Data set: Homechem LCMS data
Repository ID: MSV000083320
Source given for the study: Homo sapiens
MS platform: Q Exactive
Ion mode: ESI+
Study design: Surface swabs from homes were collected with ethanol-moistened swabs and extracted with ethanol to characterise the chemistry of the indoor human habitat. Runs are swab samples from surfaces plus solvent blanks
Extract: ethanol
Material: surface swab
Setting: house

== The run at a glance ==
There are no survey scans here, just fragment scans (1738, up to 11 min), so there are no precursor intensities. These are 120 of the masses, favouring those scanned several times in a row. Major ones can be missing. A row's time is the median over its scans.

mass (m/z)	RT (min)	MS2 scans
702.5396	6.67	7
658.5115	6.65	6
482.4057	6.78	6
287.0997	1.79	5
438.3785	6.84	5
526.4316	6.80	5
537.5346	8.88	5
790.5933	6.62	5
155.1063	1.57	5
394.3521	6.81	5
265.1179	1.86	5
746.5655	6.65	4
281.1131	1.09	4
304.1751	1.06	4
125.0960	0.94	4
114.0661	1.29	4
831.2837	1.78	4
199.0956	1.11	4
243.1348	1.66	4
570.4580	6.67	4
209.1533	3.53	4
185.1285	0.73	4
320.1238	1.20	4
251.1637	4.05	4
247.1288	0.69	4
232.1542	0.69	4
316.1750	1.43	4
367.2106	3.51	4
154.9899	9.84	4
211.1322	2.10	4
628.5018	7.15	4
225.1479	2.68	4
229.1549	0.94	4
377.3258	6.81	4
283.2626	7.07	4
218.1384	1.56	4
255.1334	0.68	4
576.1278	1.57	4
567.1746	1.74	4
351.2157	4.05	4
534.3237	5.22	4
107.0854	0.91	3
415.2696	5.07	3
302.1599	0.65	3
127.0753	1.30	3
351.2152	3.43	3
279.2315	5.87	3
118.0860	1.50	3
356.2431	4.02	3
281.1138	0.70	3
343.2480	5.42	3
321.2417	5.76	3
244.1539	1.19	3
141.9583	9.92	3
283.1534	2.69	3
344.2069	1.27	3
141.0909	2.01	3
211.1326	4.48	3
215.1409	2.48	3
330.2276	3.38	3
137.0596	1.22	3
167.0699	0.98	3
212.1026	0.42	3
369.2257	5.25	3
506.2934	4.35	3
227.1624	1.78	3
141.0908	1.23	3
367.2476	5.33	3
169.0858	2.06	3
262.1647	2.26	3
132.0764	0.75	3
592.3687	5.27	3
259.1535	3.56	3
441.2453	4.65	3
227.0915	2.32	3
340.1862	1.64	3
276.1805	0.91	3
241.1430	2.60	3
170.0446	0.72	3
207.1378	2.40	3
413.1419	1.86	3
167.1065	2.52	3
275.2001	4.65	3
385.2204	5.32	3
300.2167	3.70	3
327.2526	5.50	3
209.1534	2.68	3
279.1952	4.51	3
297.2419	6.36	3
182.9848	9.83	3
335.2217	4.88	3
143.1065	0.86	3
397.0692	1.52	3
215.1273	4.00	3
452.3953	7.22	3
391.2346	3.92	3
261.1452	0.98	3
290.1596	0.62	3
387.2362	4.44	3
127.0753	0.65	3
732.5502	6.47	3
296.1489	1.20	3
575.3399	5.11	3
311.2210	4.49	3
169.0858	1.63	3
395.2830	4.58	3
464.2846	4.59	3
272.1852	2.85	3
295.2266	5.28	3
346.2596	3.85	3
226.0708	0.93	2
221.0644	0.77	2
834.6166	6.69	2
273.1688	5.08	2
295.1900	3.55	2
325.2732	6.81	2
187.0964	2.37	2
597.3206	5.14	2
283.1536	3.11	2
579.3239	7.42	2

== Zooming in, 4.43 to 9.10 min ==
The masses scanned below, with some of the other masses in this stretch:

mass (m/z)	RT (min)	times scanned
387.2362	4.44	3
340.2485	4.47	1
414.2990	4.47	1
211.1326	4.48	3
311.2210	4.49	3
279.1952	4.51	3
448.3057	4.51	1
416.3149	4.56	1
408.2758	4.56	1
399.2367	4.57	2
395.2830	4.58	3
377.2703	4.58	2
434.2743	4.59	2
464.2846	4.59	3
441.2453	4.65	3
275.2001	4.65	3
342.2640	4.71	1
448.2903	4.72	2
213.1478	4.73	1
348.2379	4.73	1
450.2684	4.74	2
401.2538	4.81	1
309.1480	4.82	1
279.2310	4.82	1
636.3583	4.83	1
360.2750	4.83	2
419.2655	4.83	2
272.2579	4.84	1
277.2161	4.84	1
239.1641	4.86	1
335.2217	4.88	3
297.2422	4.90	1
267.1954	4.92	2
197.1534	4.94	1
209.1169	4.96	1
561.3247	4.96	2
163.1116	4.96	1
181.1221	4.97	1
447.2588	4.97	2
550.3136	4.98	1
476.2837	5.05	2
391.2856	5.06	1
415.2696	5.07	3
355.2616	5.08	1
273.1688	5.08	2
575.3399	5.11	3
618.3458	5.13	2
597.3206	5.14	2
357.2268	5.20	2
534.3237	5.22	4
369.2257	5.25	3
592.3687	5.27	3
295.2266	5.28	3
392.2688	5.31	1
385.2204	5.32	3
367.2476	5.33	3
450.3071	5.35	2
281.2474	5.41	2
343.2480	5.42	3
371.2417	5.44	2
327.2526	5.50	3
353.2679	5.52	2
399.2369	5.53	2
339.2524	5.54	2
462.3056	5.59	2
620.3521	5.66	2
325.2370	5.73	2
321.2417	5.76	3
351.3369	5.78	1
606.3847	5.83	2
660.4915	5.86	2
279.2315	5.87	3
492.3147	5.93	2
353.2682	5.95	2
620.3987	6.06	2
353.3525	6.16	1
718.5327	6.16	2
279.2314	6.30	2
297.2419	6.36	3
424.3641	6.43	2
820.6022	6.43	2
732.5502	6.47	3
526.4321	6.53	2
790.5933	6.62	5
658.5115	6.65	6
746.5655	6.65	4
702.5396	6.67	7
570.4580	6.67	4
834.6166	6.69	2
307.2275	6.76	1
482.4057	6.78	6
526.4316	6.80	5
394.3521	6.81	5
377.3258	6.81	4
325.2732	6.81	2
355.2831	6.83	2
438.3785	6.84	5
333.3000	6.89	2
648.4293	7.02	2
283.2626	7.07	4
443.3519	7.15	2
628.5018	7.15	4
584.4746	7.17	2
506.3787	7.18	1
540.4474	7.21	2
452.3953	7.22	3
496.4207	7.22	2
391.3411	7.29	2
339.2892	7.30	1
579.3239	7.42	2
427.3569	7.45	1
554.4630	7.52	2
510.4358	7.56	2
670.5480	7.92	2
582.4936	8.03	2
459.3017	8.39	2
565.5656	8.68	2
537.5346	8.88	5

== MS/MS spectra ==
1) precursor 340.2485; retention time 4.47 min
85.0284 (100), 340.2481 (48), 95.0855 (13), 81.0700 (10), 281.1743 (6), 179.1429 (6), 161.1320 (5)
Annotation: Level 3: CAR 12:2 | C19H33NO4 | [M+H]+. The chain is known only by its carbons and double bonds.
Assigned peaks:
  81.0700: C6H9+
  85.0284: C4H5O2+
  95.0855: C7H11+
  161.1320: C12H17+
  179.1429: C12H19O+
  281.1743: C16H25O4+ (loss of C3H9N)
  340.2481: C19H34NO4+ precursor

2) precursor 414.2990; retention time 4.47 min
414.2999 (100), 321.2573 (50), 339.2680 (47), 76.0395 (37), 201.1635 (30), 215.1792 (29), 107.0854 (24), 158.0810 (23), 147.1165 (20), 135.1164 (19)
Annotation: Composition C26H40NO3+; not identified further. (p = 1.00).
Assigned peaks:
  76.0395: C2H6NO2+
  107.0854: C8H11+
  135.1164: C10H15+
  147.1165: C11H15+
  158.0810: C7H12NO3+
  201.1635: C15H21+
  215.1792: C16H23+
  321.2573: C24H33+ (loss of C2H7NO3)
  339.2680: C24H35O+ (loss of C2H5NO2)
  414.2999: C26H40NO3+ precursor

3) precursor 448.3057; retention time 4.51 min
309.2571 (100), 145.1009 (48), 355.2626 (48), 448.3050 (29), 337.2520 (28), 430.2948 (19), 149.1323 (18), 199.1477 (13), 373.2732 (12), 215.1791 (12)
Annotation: Composition C26H42NO5+; not identified further. (p = 1.00).
Assigned peaks:
  145.1009: C11H13+
  149.1323: C11H17+
  199.1477: C15H19+
  215.1791: C16H23+
  309.2571: C23H33+
  337.2520: C24H33O+
  355.2626: C24H35O2+ (loss of C2H7NO3)
  373.2732: C24H37O3+ (loss of C2H5NO2)
  430.2948: C26H40NO4+ (loss of H2O)
  448.3050: C26H42NO5+ precursor

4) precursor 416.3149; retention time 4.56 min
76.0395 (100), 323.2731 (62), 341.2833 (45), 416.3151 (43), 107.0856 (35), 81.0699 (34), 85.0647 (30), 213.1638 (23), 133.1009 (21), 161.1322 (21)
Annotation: Composition C26H42NO3+; not identified further. (p = 1.00). Likely class: Steroids and steroid derivatives.
Assigned peaks:
  76.0395: C2H6NO2+
  81.0699: C6H9+
  85.0647: C5H9O+
  107.0856: C8H11+
  133.1009: C10H13+
  161.1322: C12H17+
  213.1638: C16H21+
  323.2731: C24H35+ (loss of C2H7NO3)
  341.2833: C24H37O+ (loss of C2H5NO2)
  416.3151: C26H42NO3+ precursor

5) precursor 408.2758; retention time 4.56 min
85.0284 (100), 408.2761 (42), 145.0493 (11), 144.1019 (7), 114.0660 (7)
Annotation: CAR 16:4;O, C23H37NO5, [M+H]+; acylcarnitine by its class-specific fragments.
Assigned peaks:
  85.0284: C4H5O2+
  144.1019: C7H14NO2+
  145.0493: C6H9O4+
  408.2761: C23H38NO5+ precursor

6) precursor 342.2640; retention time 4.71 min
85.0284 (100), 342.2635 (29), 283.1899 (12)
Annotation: acylcarnitine; CAR 12:1; C19H35NO4; [M+H]+.
Assigned peaks:
  85.0284: C4H5O2+
  283.1899: C16H27O4+ (loss of C3H9N)
  342.2635: C19H36NO4+ precursor

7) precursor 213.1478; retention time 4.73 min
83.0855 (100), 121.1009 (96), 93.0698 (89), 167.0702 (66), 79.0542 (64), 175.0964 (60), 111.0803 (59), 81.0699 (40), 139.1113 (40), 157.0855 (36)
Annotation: Composition C12H21O3+; not identified further. (p = 1.00).
Assigned peaks:
  79.0542: C6H7+
  81.0699: C6H9+
  83.0855: C6H11+
  93.0698: C7H9+
  111.0803: C7H11O+
  121.1009: C9H13+ (loss of C3H8O3)
  139.1113: C9H15O+ (loss of C3H6O2)
  157.0855: C8H13O3+ (loss of C4H8)

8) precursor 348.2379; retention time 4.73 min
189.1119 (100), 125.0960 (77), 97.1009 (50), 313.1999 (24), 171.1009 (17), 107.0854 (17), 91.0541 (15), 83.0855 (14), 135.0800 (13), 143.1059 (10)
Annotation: Composition C17H34NO6+; not identified further. (p = 1.00).
Assigned peaks:
  83.0855: C6H11+
  91.0541: C7H7+
  97.1009: C7H13+
  107.0854: C8H11+
  143.1059: C8H15O2+
  171.1009: C9H15O3+
  189.1119: C9H17O4+
  313.1999: C17H29O5+ (loss of H2O + NH3)

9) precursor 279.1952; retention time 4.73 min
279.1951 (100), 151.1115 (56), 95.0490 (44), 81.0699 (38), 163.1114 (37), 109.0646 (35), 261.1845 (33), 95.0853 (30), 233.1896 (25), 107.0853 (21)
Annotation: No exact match. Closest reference: FA 18:3;O2 ([M+H-H2O]+ 293.2111), shifted by -14.0157 (-CH2). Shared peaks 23, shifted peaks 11. Ion formula C17H27O3+. The formula is firmer than the structure.
Assigned peaks:
  81.0699: C6H9+
  95.0490: C6H7O+
  95.0853: C7H11+
  107.0853: C8H11+
  109.0646: C7H9O+
  151.1115: C10H15O+
  163.1114: C11H15O+
  261.1845: C17H25O2+ (loss of H2O)
  279.1951: C17H27O3+ precursor

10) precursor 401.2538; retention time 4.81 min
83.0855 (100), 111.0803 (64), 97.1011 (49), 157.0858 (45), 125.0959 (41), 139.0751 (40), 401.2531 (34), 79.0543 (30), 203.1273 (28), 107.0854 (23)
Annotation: Formula only (level 4): ion C21H37O7+; adduct uncertain.
Assigned peaks:
  79.0543: C6H7+
  83.0855: C6H11+
  97.1011: C7H13+
  107.0854: C8H11+
  111.0803: C7H11O+
  139.0751: C8H11O2+
  157.0858: C8H13O3+
  203.1273: C10H19O4+
  401.2531: C21H37O7+ precursor

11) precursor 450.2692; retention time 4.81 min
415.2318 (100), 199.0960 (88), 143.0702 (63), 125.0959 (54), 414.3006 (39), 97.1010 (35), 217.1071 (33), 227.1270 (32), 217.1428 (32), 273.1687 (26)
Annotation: C21H40NO9+; most likely C21H36O9 as [M+NH4]+. No structure assigned. (p = 0.93).
Assigned peaks:
  97.1010: C7H13+
  143.0702: C7H11O3+
  199.0960: C10H15O4+
  217.1071: C10H17O5+
  217.1428: C11H21O4+
  227.1270: C12H19O4+
  273.1687: C14H25O5+
  415.2318: C21H35O8+ (loss of H2O + NH3)

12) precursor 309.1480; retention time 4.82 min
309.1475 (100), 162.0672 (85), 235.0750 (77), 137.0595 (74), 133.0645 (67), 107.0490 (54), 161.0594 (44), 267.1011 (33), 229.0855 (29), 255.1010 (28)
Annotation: Composition C20H21O3+; not identified further. (p = 0.98).
Assigned peaks:
  107.0490: C7H7O+
  133.0645: C9H9O+
  137.0595: C8H9O2+
  161.0594: C10H9O2+
  162.0672: C10H10O2+•
  229.0855: C14H13O3+ (loss of C6H8)
  235.0750: C16H11O2+ (loss of C4H10O)
  255.1010: C16H15O3+ (loss of C4H6)
  267.1011: C17H15O3+ (loss of C3H6)
  309.1475: C20H21O3+ precursor

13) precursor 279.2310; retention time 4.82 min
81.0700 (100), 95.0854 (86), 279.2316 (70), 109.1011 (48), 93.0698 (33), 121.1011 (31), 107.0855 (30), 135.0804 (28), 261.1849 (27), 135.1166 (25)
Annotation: Composition C18H31O2+; not identified further. (p = 1.00).
Assigned peaks:
  81.0700: C6H9+
  93.0698: C7H9+
  95.0854: C7H11+
  107.0855: C8H11+
  109.1011: C8H13+
  121.1011: C9H13+
  135.1166: C10H15+
  279.2316: C18H31O2+ precursor

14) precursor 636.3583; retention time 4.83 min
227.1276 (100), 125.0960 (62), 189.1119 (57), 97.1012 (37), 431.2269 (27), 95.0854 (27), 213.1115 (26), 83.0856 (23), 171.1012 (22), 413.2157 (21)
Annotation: C30H54NO13+; most likely C30H50O13 as [M+NH4]+. No structure assigned. (p = 0.98).
Assigned peaks:
  83.0856: C6H11+
  95.0854: C7H11+
  97.1012: C7H13+
  171.1012: C9H15O3+
  189.1119: C9H17O4+
  213.1115: C11H17O4+
  227.1276: C12H19O4+
  413.2157: C21H33O8+
  431.2269: C21H35O9+

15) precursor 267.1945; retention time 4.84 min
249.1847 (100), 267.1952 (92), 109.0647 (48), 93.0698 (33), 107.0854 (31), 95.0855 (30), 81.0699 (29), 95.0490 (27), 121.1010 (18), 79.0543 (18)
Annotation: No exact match. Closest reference: FA 18:2;O3 ([M+H-2H2O]+ 293.2111), shifted by -26.0157 (-C2H2). 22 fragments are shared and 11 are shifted. That gives C16H27O3+. The formula is firmer than the structure.
Assigned peaks:
  79.0543: C6H7+
  81.0699: C6H9+
  93.0698: C7H9+
  95.0490: C6H7O+
  95.0855: C7H11+
  107.0854: C8H11+
  109.0647: C7H9O+
  121.1010: C9H13+
  249.1847: C16H25O2+ (loss of H2O)
  267.1952: C16H27O3+ precursor

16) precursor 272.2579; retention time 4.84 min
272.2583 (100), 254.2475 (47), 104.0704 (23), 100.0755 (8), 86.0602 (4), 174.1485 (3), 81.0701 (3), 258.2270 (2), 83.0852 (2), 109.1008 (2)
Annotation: C16H34NO2+; most likely C16H33NO2 as [M+H]+. No structure assigned. (p = 0.87).
Ranked candidates for C16H33NO2 [M+H]+:
  2-(Dodecyldimethylammonio)acetate, CCCCCCCCCCCC[N+](C)(C)CC(=O)[O-]: 45%
  4-dodecyl-4-oxidomorpholin-4-ium, CCCCCCCCCCCC[N+]1([O-])CCOCC1: 6%
  something else: 49%
Assigned peaks:
  81.0701: C6H9+
  83.0852: C6H11+
  86.0602: C4H8NO+
  100.0755: C5H10NO+
  104.0704: C4H10NO2+
  109.1008: C8H13+
  174.1485: C9H20NO2+ (loss of C7H14)
  254.2475: C16H32NO+ (loss of H2O)
  272.2583: C16H34NO2+ precursor

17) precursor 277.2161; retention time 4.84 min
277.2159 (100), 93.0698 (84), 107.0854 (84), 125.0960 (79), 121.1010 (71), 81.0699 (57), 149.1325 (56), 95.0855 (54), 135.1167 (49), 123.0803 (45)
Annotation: Composition C18H29O2+; not identified further. (p = 1.00).
Assigned peaks:
  81.0699: C6H9+
  93.0698: C7H9+
  95.0855: C7H11+
  107.0854: C8H11+
  121.1010: C9H13+
  123.0803: C8H11O+
  135.1167: C10H15+
  149.1325: C11H17+
  277.2159: C18H29O2+ precursor

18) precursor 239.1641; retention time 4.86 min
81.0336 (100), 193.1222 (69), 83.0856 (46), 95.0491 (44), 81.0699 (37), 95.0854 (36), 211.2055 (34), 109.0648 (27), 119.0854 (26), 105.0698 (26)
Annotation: Composition C14H23O3+; not identified further. (p = 1.00).
Assigned peaks:
  81.0336: C5H5O+
  81.0699: C6H9+
  83.0856: C6H11+
  95.0491: C6H7O+
  95.0854: C7H11+
  105.0698: C8H9+
  109.0648: C7H9O+
  119.0854: C9H11+
  193.1222: C12H17O2+ (loss of C2H6O)

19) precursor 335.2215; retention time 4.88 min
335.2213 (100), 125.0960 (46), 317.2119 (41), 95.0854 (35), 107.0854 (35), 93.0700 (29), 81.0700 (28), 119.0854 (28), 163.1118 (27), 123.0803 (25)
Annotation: Composition C20H31O4+; not identified further. (p = 1.00).
Assigned peaks:
  81.0700: C6H9+
  93.0700: C7H9+
  95.0854: C7H11+
  107.0854: C8H11+
  119.0854: C9H11+
  123.0803: C8H11O+
  163.1118: C11H15O+
  317.2119: C20H29O3+ (loss of H2O)
  335.2213: C20H31O4+ precursor

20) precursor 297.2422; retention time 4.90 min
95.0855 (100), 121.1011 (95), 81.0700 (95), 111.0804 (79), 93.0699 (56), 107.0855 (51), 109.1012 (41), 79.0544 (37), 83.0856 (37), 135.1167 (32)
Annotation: C18H33O3+; most likely C18H32O3 as [M+H]+. No structure assigned. (p = 0.77).
Assigned peaks:
  79.0544: C6H7+
  81.0700: C6H9+
  83.0856: C6H11+
  93.0699: C7H9+
  95.0855: C7H11+
  107.0855: C8H11+
  109.1012: C8H13+
  111.0804: C7H11O+
  121.1011: C9H13+
  135.1167: C10H15+

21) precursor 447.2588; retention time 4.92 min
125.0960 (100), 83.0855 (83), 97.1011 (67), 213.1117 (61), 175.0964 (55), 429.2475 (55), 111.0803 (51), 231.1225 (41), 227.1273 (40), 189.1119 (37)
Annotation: C22H39O9+; most likely C22H38O9 as [M+H]+. No structure assigned. (p = 1.00).
Assigned peaks:
  83.0855: C6H11+
  97.1011: C7H13+
  111.0803: C7H11O+
  175.0964: C8H15O4+
  189.1119: C9H17O4+
  213.1117: C11H17O4+
  227.1273: C12H19O4+
  231.1225: C11H19O5+
  429.2475: C22H37O8+ (loss of H2O)

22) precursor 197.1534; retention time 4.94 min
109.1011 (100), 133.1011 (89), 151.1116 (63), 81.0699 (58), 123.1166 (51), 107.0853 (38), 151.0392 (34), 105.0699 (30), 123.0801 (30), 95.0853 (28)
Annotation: Composition C12H21O2+; not identified further. (p = 1.00).
Assigned peaks:
  81.0699: C6H9+
  95.0853: C7H11+
  105.0699: C8H9+
  107.0853: C8H11+ (loss of C4H10O2)
  109.1011: C8H13+ (loss of C4H8O2)
  123.0801: C8H11O+ (loss of C4H10O)
  123.1166: C9H15+ (loss of C3H6O2)
  133.1011: C10H13+
  151.1116: C10H15O+ (loss of C2H6O)

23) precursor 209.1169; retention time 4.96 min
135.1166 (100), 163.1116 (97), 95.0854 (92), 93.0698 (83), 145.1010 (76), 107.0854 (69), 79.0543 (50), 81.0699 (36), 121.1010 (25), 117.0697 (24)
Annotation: Level 3: related to the [M+H]+ ion of Dihydroactinidiolide, CC1(C)CCCC2(C)OC(=O)C=C12, with +CO (+27.9949 Da). (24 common, 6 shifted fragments) Formula C12H16O3, [M+H]+. The scaffold is a hypothesis.
Assigned peaks:
  79.0543: C6H7+
  81.0699: C6H9+
  93.0698: C7H9+
  95.0854: C7H11+
  107.0854: C8H11+
  117.0697: C9H9+ (loss of C3H8O3)
  121.1010: C9H13+ (loss of C3H4O3)
  135.1166: C10H15+ (loss of C2H2O3)
  145.1010: C11H13+ (loss of CH2O2 + H2O)
  163.1116: C11H15O+ (loss of CH2O2)

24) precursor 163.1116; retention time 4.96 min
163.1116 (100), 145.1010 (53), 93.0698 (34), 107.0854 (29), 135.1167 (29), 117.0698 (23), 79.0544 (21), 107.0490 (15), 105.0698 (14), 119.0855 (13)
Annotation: Composition C11H15O+; not identified further. (p = 1.00).
Assigned peaks:
  79.0544: C6H7+ (loss of C5H8O)
  93.0698: C7H9+ (loss of C4H6O)
  105.0698: C8H9+ (loss of C3H6O)
  107.0490: C7H7O+ (loss of C4H8)
  107.0854: C8H11+ (loss of C3H4O)
  117.0698: C9H9+ (loss of C2H6O)
  119.0855: C9H11+ (loss of C2H4O)
  135.1167: C10H15+ (loss of CO)
  145.1010: C11H13+ (loss of H2O)
  163.1116: C11H15O+ precursor

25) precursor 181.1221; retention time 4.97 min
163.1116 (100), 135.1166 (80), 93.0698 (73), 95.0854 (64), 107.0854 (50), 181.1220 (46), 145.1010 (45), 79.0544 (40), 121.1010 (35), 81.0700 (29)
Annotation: Tentative: Dihydroactinidiolide (C11H16O2, [M+H]+), CC1(C)CCCC2(C)OC(=O)C=C12, or a close isomer.
Assigned peaks:
  79.0544: C6H7+
  81.0700: C6H9+
  93.0698: C7H9+ (loss of C4H8O2)
  95.0854: C7H11+ (loss of C4H6O2)
  107.0854: C8H11+ (loss of C3H6O2)
  121.1010: C9H13+ (loss of C2H4O2)
  135.1166: C10H15+ (loss of CH2O2)
  145.1010: C11H13+ (loss of 2 H2O)
  163.1116: C11H15O+ (loss of H2O)
  181.1220: C11H17O2+ precursor

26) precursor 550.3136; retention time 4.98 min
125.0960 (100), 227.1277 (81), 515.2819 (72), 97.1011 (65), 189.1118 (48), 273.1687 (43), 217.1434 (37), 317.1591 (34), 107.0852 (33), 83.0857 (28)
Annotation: Small ions: 107.0852 C8H11+, 97.1011 C7H13+, 83.0857 C6H11+. No confident formula. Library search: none.

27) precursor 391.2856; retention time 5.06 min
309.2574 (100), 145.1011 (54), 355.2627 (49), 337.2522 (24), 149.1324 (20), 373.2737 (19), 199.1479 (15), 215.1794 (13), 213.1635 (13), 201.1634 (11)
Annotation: Level 2: 12-Ketolithocholic acid | C24H38O4 | [M+H]+ | CC(CCC(=O)O)C1CCC2C3CCC4CC(O)CCC4(C)C3CC(=O)C12C.
Assigned peaks:
  145.1011: C11H13+
  149.1324: C11H17+
  199.1479: C15H19+
  201.1634: C15H21+
  213.1635: C16H21+
  215.1794: C16H23+
  309.2574: C23H33+
  337.2522: C24H33O+ (loss of 3 H2O)
  355.2627: C24H35O2+ (loss of 2 H2O)
  373.2737: C24H37O3+ (loss of H2O)

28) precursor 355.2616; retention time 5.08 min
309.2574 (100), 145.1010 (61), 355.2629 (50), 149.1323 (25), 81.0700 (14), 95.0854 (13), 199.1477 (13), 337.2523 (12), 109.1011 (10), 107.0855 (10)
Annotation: Composition C24H35O2+; not identified further. (p = 1.00). Likely class: Steroids and steroid derivatives. Possibly formed in the source.
Assigned peaks:
  81.0700: C6H9+
  95.0854: C7H11+
  107.0855: C8H11+
  109.1011: C8H13+
  145.1010: C11H13+
  149.1323: C11H17+
  199.1477: C15H19+
  309.2574: C23H33+ (loss of CH2O2)
  337.2523: C24H33O+ (loss of H2O)
  355.2629: C24H35O2+ precursor

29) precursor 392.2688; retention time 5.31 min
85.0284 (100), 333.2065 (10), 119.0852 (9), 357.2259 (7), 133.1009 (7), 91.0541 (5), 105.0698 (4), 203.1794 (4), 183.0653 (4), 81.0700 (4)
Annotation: Small ions: 133.1009 C10H13+, 119.0852 C9H11+, 85.0284 C4H5O2+. No confident formula. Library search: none.

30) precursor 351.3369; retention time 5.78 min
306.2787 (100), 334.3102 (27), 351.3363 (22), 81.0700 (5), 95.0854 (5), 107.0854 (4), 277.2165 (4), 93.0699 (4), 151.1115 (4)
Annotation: C22H43N2O+; most likely C22H42N2O as [M+H]+. No structure assigned. (p = 0.84).
Ranked candidates for C22H42N2O [M+H]+:
  N-[2-(dimethylamino)ethyl]octadeca-9,12-dienamide, CCCCCC=CCC=CCCCCCCCC(=O)NCCN(C)C: 28%
  something else: 72%
Assigned peaks:
  81.0700: C6H9+
  93.0699: C7H9+
  95.0854: C7H11+
  107.0854: C8H11+
  151.1115: C10H15O+
  306.2787: C20H36NO+ (loss of C2H7N)
  334.3102: C22H40NO+ (loss of NH3)
  351.3363: C22H43N2O+ precursor

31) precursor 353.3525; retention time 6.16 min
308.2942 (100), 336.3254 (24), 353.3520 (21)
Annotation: C22H45N2O+; most likely C22H44N2O as [M+H]+. No structure assigned. (p = 0.98).
Ranked candidates for C22H44N2O [M+H]+:
  N-[2-(dimethylamino)ethyl]octadec-9-enamide, CCCCCCCCC=CCCCCCCCC(=O)NCCN(C)C: 10%
  something else: 90%
Assigned peaks:
  308.2942: C20H38NO+ (loss of C2H7N)
  336.3254: C22H42NO+ (loss of NH3)
  353.3520: C22H45N2O+ precursor

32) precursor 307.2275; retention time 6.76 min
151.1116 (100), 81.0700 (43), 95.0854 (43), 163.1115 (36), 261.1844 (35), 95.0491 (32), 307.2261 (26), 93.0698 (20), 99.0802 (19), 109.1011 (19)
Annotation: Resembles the [M+H-H2O]+ spectrum of FA 18:3;O (m/z 277.2162); the precursor differs by +CH2O. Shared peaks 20, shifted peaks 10. That gives C19H31O3+. The link is tentative.
Assigned peaks:
  81.0700: C6H9+
  93.0698: C7H9+
  95.0491: C6H7O+
  95.0854: C7H11+
  99.0802: C6H11O+
  109.1011: C8H13+
  151.1116: C10H15O+
  163.1115: C11H15O+
  307.2261: C19H31O3+ precursor

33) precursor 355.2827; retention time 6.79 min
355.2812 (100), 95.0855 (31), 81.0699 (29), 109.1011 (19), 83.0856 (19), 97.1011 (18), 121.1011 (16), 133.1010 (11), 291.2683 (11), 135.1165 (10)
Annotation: C21H38O4, [M+H]+: MG 18:2 or an isomer (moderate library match).
Assigned peaks:
  81.0699: C6H9+
  83.0856: C6H11+
  95.0855: C7H11+
  97.1011: C7H13+
  109.1011: C8H13+
  121.1011: C9H13+
  133.1010: C10H13+
  135.1165: C10H15+
  355.2812: C21H39O4+ precursor

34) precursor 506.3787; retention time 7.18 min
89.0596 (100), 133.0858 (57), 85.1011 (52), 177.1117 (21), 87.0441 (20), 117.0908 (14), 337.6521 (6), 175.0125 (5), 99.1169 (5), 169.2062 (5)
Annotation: Small ions: 133.0858 C6H13O3+, 89.0596 C4H9O2+, 87.0441 C4H7O2+, 85.1011 C6H13+. Often a marker: 133.0858 (polyethylene glycol unit), 89.0596 (polyethylene glycol unit); isomers are possible. Tentative formulas, best first: C25H52N3O7+, score 0.14. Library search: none.

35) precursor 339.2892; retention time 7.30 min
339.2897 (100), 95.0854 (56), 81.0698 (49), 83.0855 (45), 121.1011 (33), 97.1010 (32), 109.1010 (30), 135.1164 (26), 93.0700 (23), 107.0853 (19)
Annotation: Composition C21H39O3+; not identified further. (p = 1.00).
Assigned peaks:
  81.0698: C6H9+
  83.0855: C6H11+
  93.0700: C7H9+
  95.0854: C7H11+
  97.1010: C7H13+
  107.0853: C8H11+
  109.1010: C8H13+
  121.1011: C9H13+
  135.1164: C10H15+
  339.2897: C21H39O3+ precursor

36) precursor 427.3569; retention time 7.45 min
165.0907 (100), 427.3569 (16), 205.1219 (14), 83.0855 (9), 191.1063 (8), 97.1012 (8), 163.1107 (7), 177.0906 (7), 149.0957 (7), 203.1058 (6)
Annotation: Composition C29H47O2+; not identified further. (p = 1.00).
Assigned peaks:
  83.0855: C6H11+
  97.1012: C7H13+
  149.0957: C10H13O+
  163.1107: C11H15O+
  165.0907: C10H13O2+
  177.0906: C11H13O2+
  191.1063: C12H15O2+
  203.1058: C13H15O2+
  205.1219: C13H17O2+
  427.3569: C29H47O2+ precursor

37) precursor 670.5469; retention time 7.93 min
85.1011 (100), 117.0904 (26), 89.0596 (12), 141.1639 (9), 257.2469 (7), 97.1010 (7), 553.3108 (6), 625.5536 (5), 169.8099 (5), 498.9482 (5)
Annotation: C35H76NO10+; most likely C35H72O10 as [M+NH4]+. No structure assigned. This scan alone may not settle the call. (p = 0.84).
Assigned peaks:
  85.1011: C6H13+
  97.1010: C7H13+
  117.0904: C6H13O2+
  141.1639: C10H21+
  257.2469: C16H33O2+

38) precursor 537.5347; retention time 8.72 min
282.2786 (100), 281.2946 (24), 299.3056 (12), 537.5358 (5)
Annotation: [M+H]+ of C34H68N2O2; probably N-[2-(hexadecanoylamino)ethyl]hexadecanamide, CCCCCCCCCCCCCCCC(=O)NCCNC(=O)CCCCCCCCCCCCCCC or a near isomer. (p = 0.73).
Assigned peaks:
  281.2946: C18H37N2+
  282.2786: C18H36NO+
  299.3056: C18H39N2O+
  537.5358: C34H69N2O2+ precursor

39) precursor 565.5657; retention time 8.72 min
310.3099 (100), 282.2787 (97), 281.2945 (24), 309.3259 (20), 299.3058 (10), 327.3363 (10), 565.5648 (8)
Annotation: [M+H]+ of C36H72N2O2; probably N-[2-(hexadecanoylamino)ethyl]octadecanamide, CCCCCCCCCCCCCCCCCC(=O)NCCNC(=O)CCCCCCCCCCCCCCC or a near isomer. (p = 0.73).
Assigned peaks:
  281.2945: C18H37N2+
  282.2787: C18H36NO+
  299.3058: C18H39N2O+
  309.3259: C20H41N2+
  310.3099: C20H40NO+
  327.3363: C20H43N2O+
  565.5648: C36H73N2O2+ precursor

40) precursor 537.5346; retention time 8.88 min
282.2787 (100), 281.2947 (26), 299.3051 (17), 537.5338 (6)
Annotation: [M+H]+ of C34H68N2O2; probably N-[2-(hexadecanoylamino)ethyl]hexadecanamide, CCCCCCCCCCCCCCCC(=O)NCCNC(=O)CCCCCCCCCCCCCCC or a near isomer. (p = 0.73).
Assigned peaks:
  281.2947: C18H37N2+
  282.2787: C18H36NO+
  299.3051: C18H39N2O+
  537.5338: C34H69N2O2+ precursor

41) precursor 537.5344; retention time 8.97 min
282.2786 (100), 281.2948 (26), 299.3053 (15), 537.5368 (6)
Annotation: [M+H]+ of C34H68N2O2; probably N-[2-(hexadecanoylamino)ethyl]hexadecanamide, CCCCCCCCCCCCCCCC(=O)NCCNC(=O)CCCCCCCCCCCCCCC or a near isomer. (p = 0.73). Likely class: Fatty Acyls.
Assigned peaks:
  281.2948: C18H37N2+
  282.2786: C18H36NO+
  299.3053: C18H39N2O+
  537.5368: C34H69N2O2+ precursor

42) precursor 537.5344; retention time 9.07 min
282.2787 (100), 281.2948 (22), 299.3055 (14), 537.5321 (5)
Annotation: [M+H]+ of C34H68N2O2; probably N-[2-(hexadecanoylamino)ethyl]hexadecanamide, CCCCCCCCCCCCCCCC(=O)NCCNC(=O)CCCCCCCCCCCCCCC or a near isomer. (p = 0.73). Likely class: Fatty Acyls.
Assigned peaks:
  281.2948: C18H37N2+
  282.2787: C18H36NO+
  299.3055: C18H39N2O+
  537.5321: C34H69N2O2+ precursor

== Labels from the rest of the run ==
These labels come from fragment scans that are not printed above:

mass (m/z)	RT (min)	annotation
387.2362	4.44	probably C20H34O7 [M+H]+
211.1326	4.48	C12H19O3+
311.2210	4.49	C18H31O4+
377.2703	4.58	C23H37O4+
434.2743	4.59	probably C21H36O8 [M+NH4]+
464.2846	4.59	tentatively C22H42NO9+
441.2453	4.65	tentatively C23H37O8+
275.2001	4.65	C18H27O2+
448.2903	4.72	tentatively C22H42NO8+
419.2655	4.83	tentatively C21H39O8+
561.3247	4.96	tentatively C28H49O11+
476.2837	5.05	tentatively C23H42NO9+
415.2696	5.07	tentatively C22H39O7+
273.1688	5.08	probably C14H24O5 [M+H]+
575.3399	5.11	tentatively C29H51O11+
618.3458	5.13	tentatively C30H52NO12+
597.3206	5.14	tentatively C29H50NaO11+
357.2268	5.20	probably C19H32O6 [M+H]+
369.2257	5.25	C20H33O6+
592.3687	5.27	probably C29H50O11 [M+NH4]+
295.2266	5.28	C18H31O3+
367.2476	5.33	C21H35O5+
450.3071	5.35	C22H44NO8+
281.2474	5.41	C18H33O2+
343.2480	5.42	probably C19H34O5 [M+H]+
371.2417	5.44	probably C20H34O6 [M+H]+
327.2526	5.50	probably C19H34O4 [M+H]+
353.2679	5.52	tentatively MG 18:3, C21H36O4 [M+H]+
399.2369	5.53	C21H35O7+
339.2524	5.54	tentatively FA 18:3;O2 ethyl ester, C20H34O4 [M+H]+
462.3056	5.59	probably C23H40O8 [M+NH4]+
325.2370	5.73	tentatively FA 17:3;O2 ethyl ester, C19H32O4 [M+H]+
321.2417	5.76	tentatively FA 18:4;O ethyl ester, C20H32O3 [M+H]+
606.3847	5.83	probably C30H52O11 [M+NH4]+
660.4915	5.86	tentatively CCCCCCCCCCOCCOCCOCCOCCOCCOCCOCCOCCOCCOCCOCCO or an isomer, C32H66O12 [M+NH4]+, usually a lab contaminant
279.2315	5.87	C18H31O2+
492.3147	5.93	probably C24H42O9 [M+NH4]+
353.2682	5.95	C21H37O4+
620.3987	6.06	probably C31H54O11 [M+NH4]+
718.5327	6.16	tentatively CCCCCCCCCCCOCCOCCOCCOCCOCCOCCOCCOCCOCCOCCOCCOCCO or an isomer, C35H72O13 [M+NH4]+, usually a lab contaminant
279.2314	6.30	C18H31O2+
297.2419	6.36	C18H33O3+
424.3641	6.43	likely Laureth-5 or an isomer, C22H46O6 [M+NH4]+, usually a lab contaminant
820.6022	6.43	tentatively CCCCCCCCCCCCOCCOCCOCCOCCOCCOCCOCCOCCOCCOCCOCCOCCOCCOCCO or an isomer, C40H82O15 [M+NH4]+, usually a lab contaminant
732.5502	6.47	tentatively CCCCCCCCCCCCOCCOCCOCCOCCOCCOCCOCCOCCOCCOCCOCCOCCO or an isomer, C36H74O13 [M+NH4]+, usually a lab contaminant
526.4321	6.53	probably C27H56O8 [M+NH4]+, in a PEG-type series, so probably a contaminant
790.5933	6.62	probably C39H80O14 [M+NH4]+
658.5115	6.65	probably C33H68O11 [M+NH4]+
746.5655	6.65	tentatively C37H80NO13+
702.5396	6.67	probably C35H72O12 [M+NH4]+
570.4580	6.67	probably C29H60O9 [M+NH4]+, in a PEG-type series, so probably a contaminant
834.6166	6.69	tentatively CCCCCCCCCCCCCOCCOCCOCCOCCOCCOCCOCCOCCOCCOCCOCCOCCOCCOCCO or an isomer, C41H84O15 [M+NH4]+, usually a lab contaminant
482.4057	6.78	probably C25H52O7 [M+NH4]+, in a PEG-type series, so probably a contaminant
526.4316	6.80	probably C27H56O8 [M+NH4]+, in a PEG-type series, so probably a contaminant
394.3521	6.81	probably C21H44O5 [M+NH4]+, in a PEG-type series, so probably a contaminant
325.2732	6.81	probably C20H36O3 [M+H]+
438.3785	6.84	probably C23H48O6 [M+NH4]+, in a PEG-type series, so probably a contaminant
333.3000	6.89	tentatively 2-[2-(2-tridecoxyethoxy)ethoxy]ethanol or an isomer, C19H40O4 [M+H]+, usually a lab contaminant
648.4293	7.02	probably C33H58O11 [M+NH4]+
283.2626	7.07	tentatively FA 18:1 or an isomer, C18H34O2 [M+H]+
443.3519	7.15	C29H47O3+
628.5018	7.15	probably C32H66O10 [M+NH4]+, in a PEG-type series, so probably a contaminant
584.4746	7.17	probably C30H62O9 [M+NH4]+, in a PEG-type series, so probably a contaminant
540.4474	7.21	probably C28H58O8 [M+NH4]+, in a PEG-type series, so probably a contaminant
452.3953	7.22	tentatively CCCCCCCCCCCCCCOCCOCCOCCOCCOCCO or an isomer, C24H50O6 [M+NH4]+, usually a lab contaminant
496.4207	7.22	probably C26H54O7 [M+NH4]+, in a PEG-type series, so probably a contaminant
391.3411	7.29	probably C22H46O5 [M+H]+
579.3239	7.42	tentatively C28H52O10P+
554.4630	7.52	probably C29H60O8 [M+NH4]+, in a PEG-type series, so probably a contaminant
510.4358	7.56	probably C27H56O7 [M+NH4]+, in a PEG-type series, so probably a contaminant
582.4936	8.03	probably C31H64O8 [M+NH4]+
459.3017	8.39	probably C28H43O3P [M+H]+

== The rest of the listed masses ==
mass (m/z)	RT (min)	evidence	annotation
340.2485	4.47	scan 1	CAR 12:2, C19H33NO4 [M+H]+
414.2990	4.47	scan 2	C26H40NO3+
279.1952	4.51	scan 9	C17H27O3+
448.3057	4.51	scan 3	C26H42NO5+
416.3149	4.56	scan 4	C26H42NO3+
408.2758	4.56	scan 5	CAR 16:4;O, C23H37NO5 [M+H]+
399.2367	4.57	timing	probably [M+H-H2O]+ of the molecule that gives 434.2743 (C21H36O8)
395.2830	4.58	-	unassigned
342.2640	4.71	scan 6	CAR 12:1, C19H35NO4 [M+H]+
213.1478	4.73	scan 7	C12H21O3+
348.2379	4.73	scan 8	C17H34NO6+
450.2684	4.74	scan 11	probably C21H36O9 [M+NH4]+
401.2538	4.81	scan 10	C21H37O7+
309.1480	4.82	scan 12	C20H21O3+
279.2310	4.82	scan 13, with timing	probably [M+H-H2O]+ of the molecule that gives 297.2422 (C18H32O3)
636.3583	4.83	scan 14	probably C30H50O13 [M+NH4]+
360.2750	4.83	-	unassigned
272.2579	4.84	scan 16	probably C16H33NO2 [M+H]+
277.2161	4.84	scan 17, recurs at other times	C18H29O2+ (perhaps background, or a peak's tail)
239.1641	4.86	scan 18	C14H23O3+
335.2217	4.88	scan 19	C20H31O4+
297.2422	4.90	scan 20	probably C18H32O3 [M+H]+
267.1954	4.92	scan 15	C16H27O3+
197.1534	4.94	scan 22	C12H21O2+
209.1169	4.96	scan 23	probably C12H16O3 [M+H]+
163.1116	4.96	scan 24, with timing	probably [M+H-H2O]+ of the molecule that gives 181.1221 (tentatively Dihydroactinidiolide or an isomer)
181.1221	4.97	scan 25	tentatively Dihydroactinidiolide or an isomer, C11H16O2 [M+H]+
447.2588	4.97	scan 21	probably C22H38O9 [M+H]+
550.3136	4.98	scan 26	unassigned
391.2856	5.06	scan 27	putatively 12-Ketolithocholic acid, C24H38O4 [M+H]+
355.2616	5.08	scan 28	C24H35O2+
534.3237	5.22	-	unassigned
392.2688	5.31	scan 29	unassigned
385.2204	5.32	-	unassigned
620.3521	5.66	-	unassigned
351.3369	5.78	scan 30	probably C22H42N2O [M+H]+
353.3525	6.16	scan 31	probably C22H44N2O [M+H]+
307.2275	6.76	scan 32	C19H31O3+
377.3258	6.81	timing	probably [M+H]+ of the molecule that gives 394.3521 (C21H44O5), in a PEG-type series, so probably a contaminant
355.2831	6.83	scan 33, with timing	tentatively MG 18:2 or an isomer, C21H38O4 [M+H]+, though it may just be [M+Na]+ of the molecule that gives 333.3000 (tentatively 2-[2-(2-tridecoxyethoxy)ethoxy]ethanol or an isomer), usually a lab contaminant
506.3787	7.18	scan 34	unassigned
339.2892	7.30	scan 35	C21H39O3+
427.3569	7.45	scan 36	C29H47O2+
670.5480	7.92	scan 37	probably C35H72O10 [M+NH4]+
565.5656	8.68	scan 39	likely N-[2-(hexadecanoylamino)ethyl]octadecanamide or an isomer, C36H72N2O2 [M+H]+, usually a lab contaminant
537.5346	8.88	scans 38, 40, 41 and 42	likely N-[2-(hexadecanoylamino)ethyl]hexadecanamide or an isomer, C34H68N2O2 [M+H]+, usually a lab contaminant

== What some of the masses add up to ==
- At 4.59 min, 2 masses probably come from one molecule, C21H36O8: 434.2743 [M+NH4]+ and 399.2367 [M+H-H2O]+.
- At 4.90 min, 2 masses probably come from one molecule, C18H32O3: 297.2422 [M+H]+ and 279.2310 [M+H-H2O]+.
- At 4.97 min, 2 masses probably come from one molecule, tentatively Dihydroactinidiolide or an isomer (C11H16O2): 181.1221 [M+H]+ and 163.1116 [M+H-H2O]+.
- At 6.81 min, 2 masses probably come from one molecule, C21H44O5, in a PEG-type series, so probably a contaminant: 394.3521 [M+NH4]+ and 377.3258 [M+H]+.